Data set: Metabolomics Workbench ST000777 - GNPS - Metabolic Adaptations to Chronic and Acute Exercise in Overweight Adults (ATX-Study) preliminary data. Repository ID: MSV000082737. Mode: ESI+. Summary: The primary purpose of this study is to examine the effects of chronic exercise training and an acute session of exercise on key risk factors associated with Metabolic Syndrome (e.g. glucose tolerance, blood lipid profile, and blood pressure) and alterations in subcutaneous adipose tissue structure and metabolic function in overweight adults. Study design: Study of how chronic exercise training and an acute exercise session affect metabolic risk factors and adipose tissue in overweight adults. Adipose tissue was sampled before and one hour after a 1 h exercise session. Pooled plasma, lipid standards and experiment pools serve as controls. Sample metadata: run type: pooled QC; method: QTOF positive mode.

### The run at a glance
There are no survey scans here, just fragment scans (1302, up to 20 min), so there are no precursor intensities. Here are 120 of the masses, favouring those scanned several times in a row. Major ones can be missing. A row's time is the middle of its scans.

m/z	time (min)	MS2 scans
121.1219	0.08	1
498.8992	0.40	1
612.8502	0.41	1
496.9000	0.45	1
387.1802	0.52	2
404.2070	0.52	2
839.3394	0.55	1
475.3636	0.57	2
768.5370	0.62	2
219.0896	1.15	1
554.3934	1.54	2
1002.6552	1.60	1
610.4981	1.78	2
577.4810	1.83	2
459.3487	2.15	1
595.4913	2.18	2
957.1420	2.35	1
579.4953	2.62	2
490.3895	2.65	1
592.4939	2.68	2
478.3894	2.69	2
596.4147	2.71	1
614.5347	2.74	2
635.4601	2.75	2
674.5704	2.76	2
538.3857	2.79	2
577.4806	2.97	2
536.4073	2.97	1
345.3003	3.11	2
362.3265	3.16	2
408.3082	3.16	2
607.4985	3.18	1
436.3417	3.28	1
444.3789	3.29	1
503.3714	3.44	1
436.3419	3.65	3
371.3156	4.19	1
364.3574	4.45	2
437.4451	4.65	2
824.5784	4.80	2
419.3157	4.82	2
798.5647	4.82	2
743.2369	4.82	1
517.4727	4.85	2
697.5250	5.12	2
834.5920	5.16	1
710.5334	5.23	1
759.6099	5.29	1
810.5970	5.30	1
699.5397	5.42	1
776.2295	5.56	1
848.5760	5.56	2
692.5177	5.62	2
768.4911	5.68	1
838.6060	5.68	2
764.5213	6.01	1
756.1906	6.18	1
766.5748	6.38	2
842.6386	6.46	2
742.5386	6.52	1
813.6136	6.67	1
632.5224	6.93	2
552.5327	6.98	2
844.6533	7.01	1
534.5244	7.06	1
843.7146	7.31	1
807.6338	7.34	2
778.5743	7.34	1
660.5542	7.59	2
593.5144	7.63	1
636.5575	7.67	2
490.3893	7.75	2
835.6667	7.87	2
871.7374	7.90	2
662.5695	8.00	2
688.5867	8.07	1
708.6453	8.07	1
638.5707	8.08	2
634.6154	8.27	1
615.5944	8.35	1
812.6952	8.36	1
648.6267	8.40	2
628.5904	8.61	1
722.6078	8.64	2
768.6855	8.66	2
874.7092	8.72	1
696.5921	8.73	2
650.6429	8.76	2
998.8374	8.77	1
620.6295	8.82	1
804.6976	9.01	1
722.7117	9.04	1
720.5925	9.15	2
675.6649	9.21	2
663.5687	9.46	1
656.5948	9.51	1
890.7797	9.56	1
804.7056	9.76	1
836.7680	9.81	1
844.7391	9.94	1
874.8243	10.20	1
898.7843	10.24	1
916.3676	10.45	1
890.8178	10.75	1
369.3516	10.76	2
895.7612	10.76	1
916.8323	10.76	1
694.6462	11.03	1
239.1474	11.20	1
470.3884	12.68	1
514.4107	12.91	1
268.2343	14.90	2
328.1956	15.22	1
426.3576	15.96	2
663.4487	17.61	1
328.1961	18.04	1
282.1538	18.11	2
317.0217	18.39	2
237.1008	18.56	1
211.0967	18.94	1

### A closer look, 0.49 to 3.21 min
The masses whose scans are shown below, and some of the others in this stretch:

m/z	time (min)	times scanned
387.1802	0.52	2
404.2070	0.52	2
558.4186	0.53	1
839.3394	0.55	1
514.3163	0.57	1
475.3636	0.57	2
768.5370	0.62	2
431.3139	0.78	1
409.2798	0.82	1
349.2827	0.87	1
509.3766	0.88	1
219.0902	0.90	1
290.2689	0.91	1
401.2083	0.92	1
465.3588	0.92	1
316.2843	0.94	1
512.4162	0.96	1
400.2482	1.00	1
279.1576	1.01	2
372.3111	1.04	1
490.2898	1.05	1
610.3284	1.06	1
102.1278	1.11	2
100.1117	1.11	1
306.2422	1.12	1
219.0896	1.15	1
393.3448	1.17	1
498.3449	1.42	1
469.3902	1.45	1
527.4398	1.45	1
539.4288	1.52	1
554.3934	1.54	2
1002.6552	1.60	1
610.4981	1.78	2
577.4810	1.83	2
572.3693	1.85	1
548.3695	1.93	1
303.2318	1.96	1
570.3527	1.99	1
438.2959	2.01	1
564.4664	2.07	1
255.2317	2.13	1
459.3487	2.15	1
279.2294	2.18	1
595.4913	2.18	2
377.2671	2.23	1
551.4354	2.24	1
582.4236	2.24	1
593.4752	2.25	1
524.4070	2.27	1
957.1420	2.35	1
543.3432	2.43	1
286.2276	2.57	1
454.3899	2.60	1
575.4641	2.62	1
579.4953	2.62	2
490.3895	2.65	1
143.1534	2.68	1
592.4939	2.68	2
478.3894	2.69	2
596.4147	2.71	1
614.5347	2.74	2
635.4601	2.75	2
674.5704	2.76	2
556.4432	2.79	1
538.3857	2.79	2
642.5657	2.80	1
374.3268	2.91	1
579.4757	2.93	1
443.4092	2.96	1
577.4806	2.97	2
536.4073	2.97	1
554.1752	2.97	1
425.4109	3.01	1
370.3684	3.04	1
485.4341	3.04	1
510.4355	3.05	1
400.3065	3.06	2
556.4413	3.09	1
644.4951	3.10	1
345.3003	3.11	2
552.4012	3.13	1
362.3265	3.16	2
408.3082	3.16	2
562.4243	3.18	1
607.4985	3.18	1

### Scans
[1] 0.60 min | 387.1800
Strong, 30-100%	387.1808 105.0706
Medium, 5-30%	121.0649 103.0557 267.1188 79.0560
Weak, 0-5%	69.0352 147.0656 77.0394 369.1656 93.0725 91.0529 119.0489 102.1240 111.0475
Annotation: Ion C22H27O6+, likely [M+H]+ of C22H26O6; structure open.
Peaks:
387.1808 = C22H27O6+ precursor
121.0649 = C8H9O+
105.0706 = C8H9+
Possible structures for C22H26O6 [M+H]+ (probability):
Cc1ccc(C2OC3COC(c4ccc(C)cc4)OC3C(C(O)CO)O2)cc1 0.51
Cc1ccc(C2OCC(C3OC(c4ccc(C)cc4)OC3C(O)CO)O2)cc1 0.05
Cc1ccc(C2OCC(C(O)C(O)C3COC(c4ccc(C)cc4)O3)O2)cc1 0.04
something else 0.40

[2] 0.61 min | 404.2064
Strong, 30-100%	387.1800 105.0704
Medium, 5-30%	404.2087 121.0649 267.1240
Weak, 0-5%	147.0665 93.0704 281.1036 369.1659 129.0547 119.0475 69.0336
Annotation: Elutes with scan 1, and the two masses fit one molecule, C22H26O6, as [M+H]+ there and [M+NH4]+ here. So this ion is probably C22H30NO6+.
Peaks:
404.2087 = C22H30NO6+ precursor
387.1800 = C22H27O6+
267.1240 = C14H19O5+
147.0665 = C6H11O4+
121.0649 = C8H9O+
105.0704 = C8H9+
Possible structures for C22H26O6 [M+NH4]+ (probability):
Cc1ccc(C2OC3COC(c4ccc(C)cc4)OC3C(C(O)CO)O2)cc1 0.47
Cc1cccc(C2OC3COC(c4cccc(C)c4)OC3C(C(O)CO)O2)c1 0.06
Cc1ccccc1C1OC2COC(c3ccccc3C)OC2C(C(O)CO)O1 0.05
Cc1ccc(C2OCC(C3OC(c4ccc(C)cc4)OC3C(O)CO)O2)cc1 0.04
something else 0.38

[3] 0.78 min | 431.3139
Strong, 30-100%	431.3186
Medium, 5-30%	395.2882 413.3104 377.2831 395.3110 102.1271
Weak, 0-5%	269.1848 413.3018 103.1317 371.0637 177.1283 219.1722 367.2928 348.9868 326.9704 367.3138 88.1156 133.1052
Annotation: Best ion formula, uncertain: C27H43O4+. A better scan would help confirm this.

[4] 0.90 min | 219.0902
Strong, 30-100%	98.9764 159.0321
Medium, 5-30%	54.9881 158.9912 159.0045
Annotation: Likely metal adduct ion.

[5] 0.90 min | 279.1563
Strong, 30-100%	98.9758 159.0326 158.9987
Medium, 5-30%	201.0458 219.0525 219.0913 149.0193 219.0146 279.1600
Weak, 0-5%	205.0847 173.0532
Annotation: Reads as calcium adduct ion (CaC10H27N2O4+).

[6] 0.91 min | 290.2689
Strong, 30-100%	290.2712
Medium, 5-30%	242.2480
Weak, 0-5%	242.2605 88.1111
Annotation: Best ion formula, uncertain: C16H36NO3+.
Peaks:
290.2712 = C16H36NO3+ precursor
242.2480 = C15H32NO+

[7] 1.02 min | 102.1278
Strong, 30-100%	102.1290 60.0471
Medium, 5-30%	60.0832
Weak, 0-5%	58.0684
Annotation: Best ion formula, uncertain: C6H16N+.

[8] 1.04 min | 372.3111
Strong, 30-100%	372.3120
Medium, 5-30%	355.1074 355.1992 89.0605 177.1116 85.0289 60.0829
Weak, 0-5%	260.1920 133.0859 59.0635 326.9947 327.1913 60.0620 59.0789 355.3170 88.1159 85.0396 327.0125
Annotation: Low-mass fragments fit 89.0605 C4H9O2+, 85.0396 C3H5N2O+, 85.0289 C4H5O2+.

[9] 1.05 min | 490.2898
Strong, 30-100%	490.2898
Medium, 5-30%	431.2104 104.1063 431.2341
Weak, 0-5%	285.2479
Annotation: Ion formula C22H46NNaO7P+; adduct and structure open.

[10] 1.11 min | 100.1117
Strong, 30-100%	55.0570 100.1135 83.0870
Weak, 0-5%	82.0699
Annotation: Ion formula C6H14N+; adduct and structure open. A better scan would help confirm this.

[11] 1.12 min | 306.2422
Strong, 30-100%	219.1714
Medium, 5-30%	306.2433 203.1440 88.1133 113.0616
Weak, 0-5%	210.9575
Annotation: Best ion formula, uncertain: C19H32NO2+. This spectrum alone may not be enough to confirm it. Much of the strong signal is not assigned to this ion.

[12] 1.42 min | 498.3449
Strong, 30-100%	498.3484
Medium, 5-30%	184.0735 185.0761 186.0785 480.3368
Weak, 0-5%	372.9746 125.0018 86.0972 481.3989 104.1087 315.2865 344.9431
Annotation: Best ion formula, uncertain: C24H51NO7P+. The selected precursor is its M+2 isotope peak.

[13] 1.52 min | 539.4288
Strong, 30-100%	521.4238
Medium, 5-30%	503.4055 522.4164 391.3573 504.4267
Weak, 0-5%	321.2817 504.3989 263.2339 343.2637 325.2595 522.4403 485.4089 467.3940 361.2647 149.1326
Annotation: Candidate ion formulas, none certain: C32H59O6+ 0.13.

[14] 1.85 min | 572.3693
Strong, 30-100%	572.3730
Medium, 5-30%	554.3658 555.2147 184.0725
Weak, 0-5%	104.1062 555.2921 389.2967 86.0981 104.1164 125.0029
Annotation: [M+H]+ of LPC 22:4, C30H54NO7P (rule-based lipid annotation). The chain is known only by its carbons and double bonds.

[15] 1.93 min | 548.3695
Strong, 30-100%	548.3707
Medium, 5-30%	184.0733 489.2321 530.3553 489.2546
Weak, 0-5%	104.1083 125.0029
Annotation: LPC 20:2, C28H54NO7P, [M+H]+; lysophosphatidylcholine by its class-specific fragments. The chain is known only by its carbons and double bonds.
Peaks:
548.3707 = C28H55NO7P+ precursor
184.0733 = C5H15NO4P+

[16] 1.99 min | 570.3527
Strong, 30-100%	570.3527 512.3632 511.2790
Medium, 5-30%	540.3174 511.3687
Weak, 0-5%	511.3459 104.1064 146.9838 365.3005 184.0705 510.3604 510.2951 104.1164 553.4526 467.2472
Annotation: Comes out with scan 15, and the two masses fit one molecule, C28H54NO7P, as [M+H]+ there and [M+Na]+ here. A weak lead: LPC 20:2, C28H54NO7P, [M+Na]+.
Peaks:
570.3527 = C28H54NNaO7P+ precursor
511.3459 = C28H50NO5P+•
511.2790 = C25H45NaO7P+
510.2951 = C25H46NNaO6P+
146.9838 = C4H4O4P+
104.1064 = C5H14NO+

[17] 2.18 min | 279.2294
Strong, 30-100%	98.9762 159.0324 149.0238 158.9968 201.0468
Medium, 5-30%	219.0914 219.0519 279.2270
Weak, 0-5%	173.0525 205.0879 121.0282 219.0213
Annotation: Best ion formula, uncertain: C16H32NaO2+. Another ion of the same compound would help confirm this. Much of the strong signal is not assigned to this ion.

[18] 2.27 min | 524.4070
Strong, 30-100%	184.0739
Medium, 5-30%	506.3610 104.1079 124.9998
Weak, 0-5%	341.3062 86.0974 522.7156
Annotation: Candidate ion formulas, none certain: C27H59NO6P+ 0.74. If right, neutral C27H58NO6P, [M+H]+. If C27H59NO6P+: assigned product ions: 184.0739 C5H15NO4P+, 124.9998 C2H6O4P+, 104.1079 C5H14NO+.

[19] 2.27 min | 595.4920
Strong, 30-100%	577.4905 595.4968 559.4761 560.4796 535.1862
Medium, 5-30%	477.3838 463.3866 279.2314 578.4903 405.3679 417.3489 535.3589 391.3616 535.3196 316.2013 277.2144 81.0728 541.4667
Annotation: Best ion formula, uncertain: C36H67O6+.

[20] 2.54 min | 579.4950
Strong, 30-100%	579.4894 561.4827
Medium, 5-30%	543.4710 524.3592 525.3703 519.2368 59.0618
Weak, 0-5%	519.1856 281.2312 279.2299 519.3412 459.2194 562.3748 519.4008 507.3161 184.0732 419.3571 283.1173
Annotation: Candidate ion formulas, none certain: C31H67N2O7+ 0.11.

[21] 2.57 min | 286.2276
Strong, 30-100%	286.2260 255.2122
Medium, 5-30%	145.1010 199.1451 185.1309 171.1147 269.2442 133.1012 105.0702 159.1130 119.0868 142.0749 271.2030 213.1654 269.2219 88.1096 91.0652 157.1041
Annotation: Low-mass fragments fit 145.1010 C11H13+, 133.1012 C10H13+, 105.0702 C8H9+.

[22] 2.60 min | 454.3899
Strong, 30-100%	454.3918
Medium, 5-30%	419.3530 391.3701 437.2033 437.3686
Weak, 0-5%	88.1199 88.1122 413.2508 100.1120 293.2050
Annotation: Best ion formula, uncertain: C27H52NO4+.

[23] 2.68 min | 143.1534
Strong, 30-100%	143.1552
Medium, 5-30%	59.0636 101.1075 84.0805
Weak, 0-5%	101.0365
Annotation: Ion C8H19N2+, likely [M+H]+ of C8H18N2; structure open.
Peaks:
143.1552 = C8H19N2+ precursor
101.1075 = C5H13N2+
84.0805 = C5H10N+
Possible structures for C8H18N2 [M+H]+ (probability):
N,N'-di(propan-2-yl)ethene-1,2-diamine, CC(C)NC=CNC(C)C 0.06
N,N'-di(propan-2-yl)ethanimidamide, CC(=NC(C)C)NC(C)C 0.06
something else 0.88

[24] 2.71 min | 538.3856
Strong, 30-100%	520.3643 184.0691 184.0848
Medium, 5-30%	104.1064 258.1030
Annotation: Ion formula C27H57NO7P+; adduct and structure open.

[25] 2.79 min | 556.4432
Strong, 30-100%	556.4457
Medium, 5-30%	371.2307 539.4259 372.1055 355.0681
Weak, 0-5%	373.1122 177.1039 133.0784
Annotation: Ion formula C28H62NO9+; adduct and structure open. A better scan would help confirm this.

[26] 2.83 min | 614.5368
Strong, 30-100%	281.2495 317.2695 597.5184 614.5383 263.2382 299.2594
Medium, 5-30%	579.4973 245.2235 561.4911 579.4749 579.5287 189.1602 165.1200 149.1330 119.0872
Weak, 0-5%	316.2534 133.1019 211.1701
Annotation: Ion C36H72NO6+, likely [M+NH4]+ of C36H68O6; structure open.
Peaks:
614.5383 = C36H72NO6+ precursor
579.4973 = C36H67O5+
561.4911 = C36H65O4+
317.2695 = C18H37O4+
299.2594 = C18H35O3+
281.2495 = C18H33O2+
263.2382 = C18H31O+
211.1701 = C13H23O2+
149.1330 = C11H17+
133.1019 = C10H13+

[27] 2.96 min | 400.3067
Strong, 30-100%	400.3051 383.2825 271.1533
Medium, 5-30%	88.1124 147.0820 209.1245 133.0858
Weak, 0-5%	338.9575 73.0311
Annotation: Best ion formula, uncertain: C22H42NO5+. A better scan would help confirm this.

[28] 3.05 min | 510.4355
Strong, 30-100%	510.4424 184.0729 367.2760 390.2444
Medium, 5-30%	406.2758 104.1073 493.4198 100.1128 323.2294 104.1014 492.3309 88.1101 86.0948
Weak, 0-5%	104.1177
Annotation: Low-mass fragments fit 104.1073 C5H14NO+, 100.1128 C6H14N+.

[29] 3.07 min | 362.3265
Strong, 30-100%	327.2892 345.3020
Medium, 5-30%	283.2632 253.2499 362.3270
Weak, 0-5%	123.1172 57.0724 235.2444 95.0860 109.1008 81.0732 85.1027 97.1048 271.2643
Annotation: Probably MG 17:0, C20H40O4, as [M+NH4]+.
Peaks:
362.3270 = C20H44NO4+ precursor
345.3020 = C20H41O4+
327.2892 = C20H39O3+
283.2632 = C18H35O2+

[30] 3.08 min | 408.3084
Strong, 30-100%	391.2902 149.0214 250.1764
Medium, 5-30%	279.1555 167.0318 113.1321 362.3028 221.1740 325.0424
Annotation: Losses from the precursor: CH2O2 to 362.3028. Low-mass fragments fit 113.1321 C8H17+.

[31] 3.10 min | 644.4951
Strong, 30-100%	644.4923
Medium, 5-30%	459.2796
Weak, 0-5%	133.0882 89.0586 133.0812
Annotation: Best ion formula, uncertain: C32H70NO11+.
Peaks:
644.4923 = C32H70NO11+ precursor
459.2796 = C20H43O11+
Possible structures for C32H66O11 [M+NH4]+ (probability):
CCCCCCCCCCCCOCCOCCOCCOCCOCCOCCOCCOCCOCCOCCO 0.43
something else 0.57

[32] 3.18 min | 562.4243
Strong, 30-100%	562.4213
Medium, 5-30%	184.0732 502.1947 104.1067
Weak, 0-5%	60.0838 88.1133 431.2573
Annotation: Best ion formula, uncertain: C30H61NO6P+.

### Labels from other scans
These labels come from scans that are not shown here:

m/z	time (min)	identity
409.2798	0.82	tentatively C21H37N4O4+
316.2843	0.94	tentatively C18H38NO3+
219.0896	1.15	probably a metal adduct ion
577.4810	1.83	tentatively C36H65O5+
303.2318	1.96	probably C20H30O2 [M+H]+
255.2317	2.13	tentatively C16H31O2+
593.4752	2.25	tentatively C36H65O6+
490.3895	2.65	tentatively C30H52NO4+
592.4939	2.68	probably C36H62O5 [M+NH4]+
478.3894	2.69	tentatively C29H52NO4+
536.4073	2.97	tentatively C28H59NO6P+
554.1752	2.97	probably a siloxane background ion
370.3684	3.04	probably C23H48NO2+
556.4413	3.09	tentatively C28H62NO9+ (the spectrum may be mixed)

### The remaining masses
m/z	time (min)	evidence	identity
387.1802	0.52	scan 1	probably C22H26O6 [M+H]+
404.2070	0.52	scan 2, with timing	probably [M+NH4]+ of the molecule that gives 387.1802 (C22H26O6)
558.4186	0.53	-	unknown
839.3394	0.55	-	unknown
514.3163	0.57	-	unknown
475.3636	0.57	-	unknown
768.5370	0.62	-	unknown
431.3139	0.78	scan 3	tentatively C27H43O4+
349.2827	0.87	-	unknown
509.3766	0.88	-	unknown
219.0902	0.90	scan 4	probably a metal adduct ion
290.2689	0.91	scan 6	tentatively C16H36NO3+
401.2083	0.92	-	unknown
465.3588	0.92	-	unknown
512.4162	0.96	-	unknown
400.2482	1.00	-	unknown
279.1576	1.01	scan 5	probably a calcium adduct ion
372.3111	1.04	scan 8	unknown
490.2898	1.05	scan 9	probably C22H46NNaO7P+
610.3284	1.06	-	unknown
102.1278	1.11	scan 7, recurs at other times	tentatively C6H16N+ (perhaps background, or a peak's tail)
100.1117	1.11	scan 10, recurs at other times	probably C6H14N+ (perhaps background, or a peak's tail)
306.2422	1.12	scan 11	tentatively C19H32NO2+ (the spectrum may be mixed)
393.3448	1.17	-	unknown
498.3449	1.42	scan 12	perhaps an isotope peak of C24H51NO7P+
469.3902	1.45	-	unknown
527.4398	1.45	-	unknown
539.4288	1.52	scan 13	unknown
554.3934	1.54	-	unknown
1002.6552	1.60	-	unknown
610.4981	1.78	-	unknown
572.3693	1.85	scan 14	LPC 22:4, C30H54NO7P [M+H]+
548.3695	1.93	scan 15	LPC 20:2, C28H54NO7P [M+H]+
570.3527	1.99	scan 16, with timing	probably [M+Na]+ of the molecule that gives 548.3695 (LPC 20:2)
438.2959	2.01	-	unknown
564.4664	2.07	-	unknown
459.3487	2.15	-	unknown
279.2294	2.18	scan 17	tentatively C16H32NaO2+ (the spectrum may be mixed)
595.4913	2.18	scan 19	tentatively C36H67O6+
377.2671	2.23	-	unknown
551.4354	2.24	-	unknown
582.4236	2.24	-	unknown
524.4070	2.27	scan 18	unknown
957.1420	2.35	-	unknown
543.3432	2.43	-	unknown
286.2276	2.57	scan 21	unknown
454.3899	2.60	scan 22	tentatively C27H52NO4+
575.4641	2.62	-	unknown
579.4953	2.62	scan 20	unknown
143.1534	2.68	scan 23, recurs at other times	probably C8H18N2 [M+H]+ (perhaps background, or a peak's tail)
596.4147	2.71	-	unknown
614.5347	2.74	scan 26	probably C36H68O6 [M+NH4]+
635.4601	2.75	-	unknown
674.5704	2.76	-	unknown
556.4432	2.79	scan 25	probably C28H62NO9+
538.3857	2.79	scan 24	probably C27H57NO7P+
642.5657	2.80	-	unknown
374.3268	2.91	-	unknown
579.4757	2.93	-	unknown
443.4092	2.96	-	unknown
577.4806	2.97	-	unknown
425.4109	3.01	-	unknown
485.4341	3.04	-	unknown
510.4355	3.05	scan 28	unknown
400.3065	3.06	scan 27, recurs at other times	tentatively C22H42NO5+ (perhaps background, or a peak's tail)
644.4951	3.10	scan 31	tentatively C32H70NO11+
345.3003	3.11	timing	probably [M+H]+ of the molecule that gives 362.3265 (likely MG 17:0)
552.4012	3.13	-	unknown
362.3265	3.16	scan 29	likely MG 17:0, C20H40O4 [M+NH4]+
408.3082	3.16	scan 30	unknown
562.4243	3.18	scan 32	tentatively C30H61NO6P+
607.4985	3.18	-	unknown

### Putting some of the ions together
- At 0.52 min, 2 masses probably come from one molecule, C22H26O6: 387.1802 [M+H]+ and 404.2070 [M+NH4]+.
- At 1.93 min, 2 masses probably come from one molecule, LPC 20:2 (C28H54NO7P): 548.3695 [M+H]+ and 570.3527 [M+Na]+.
- At 3.16 min, 2 masses probably come from one molecule, likely MG 17:0 (C20H40O4): 362.3265 [M+NH4]+ and 345.3003 [M+H]+.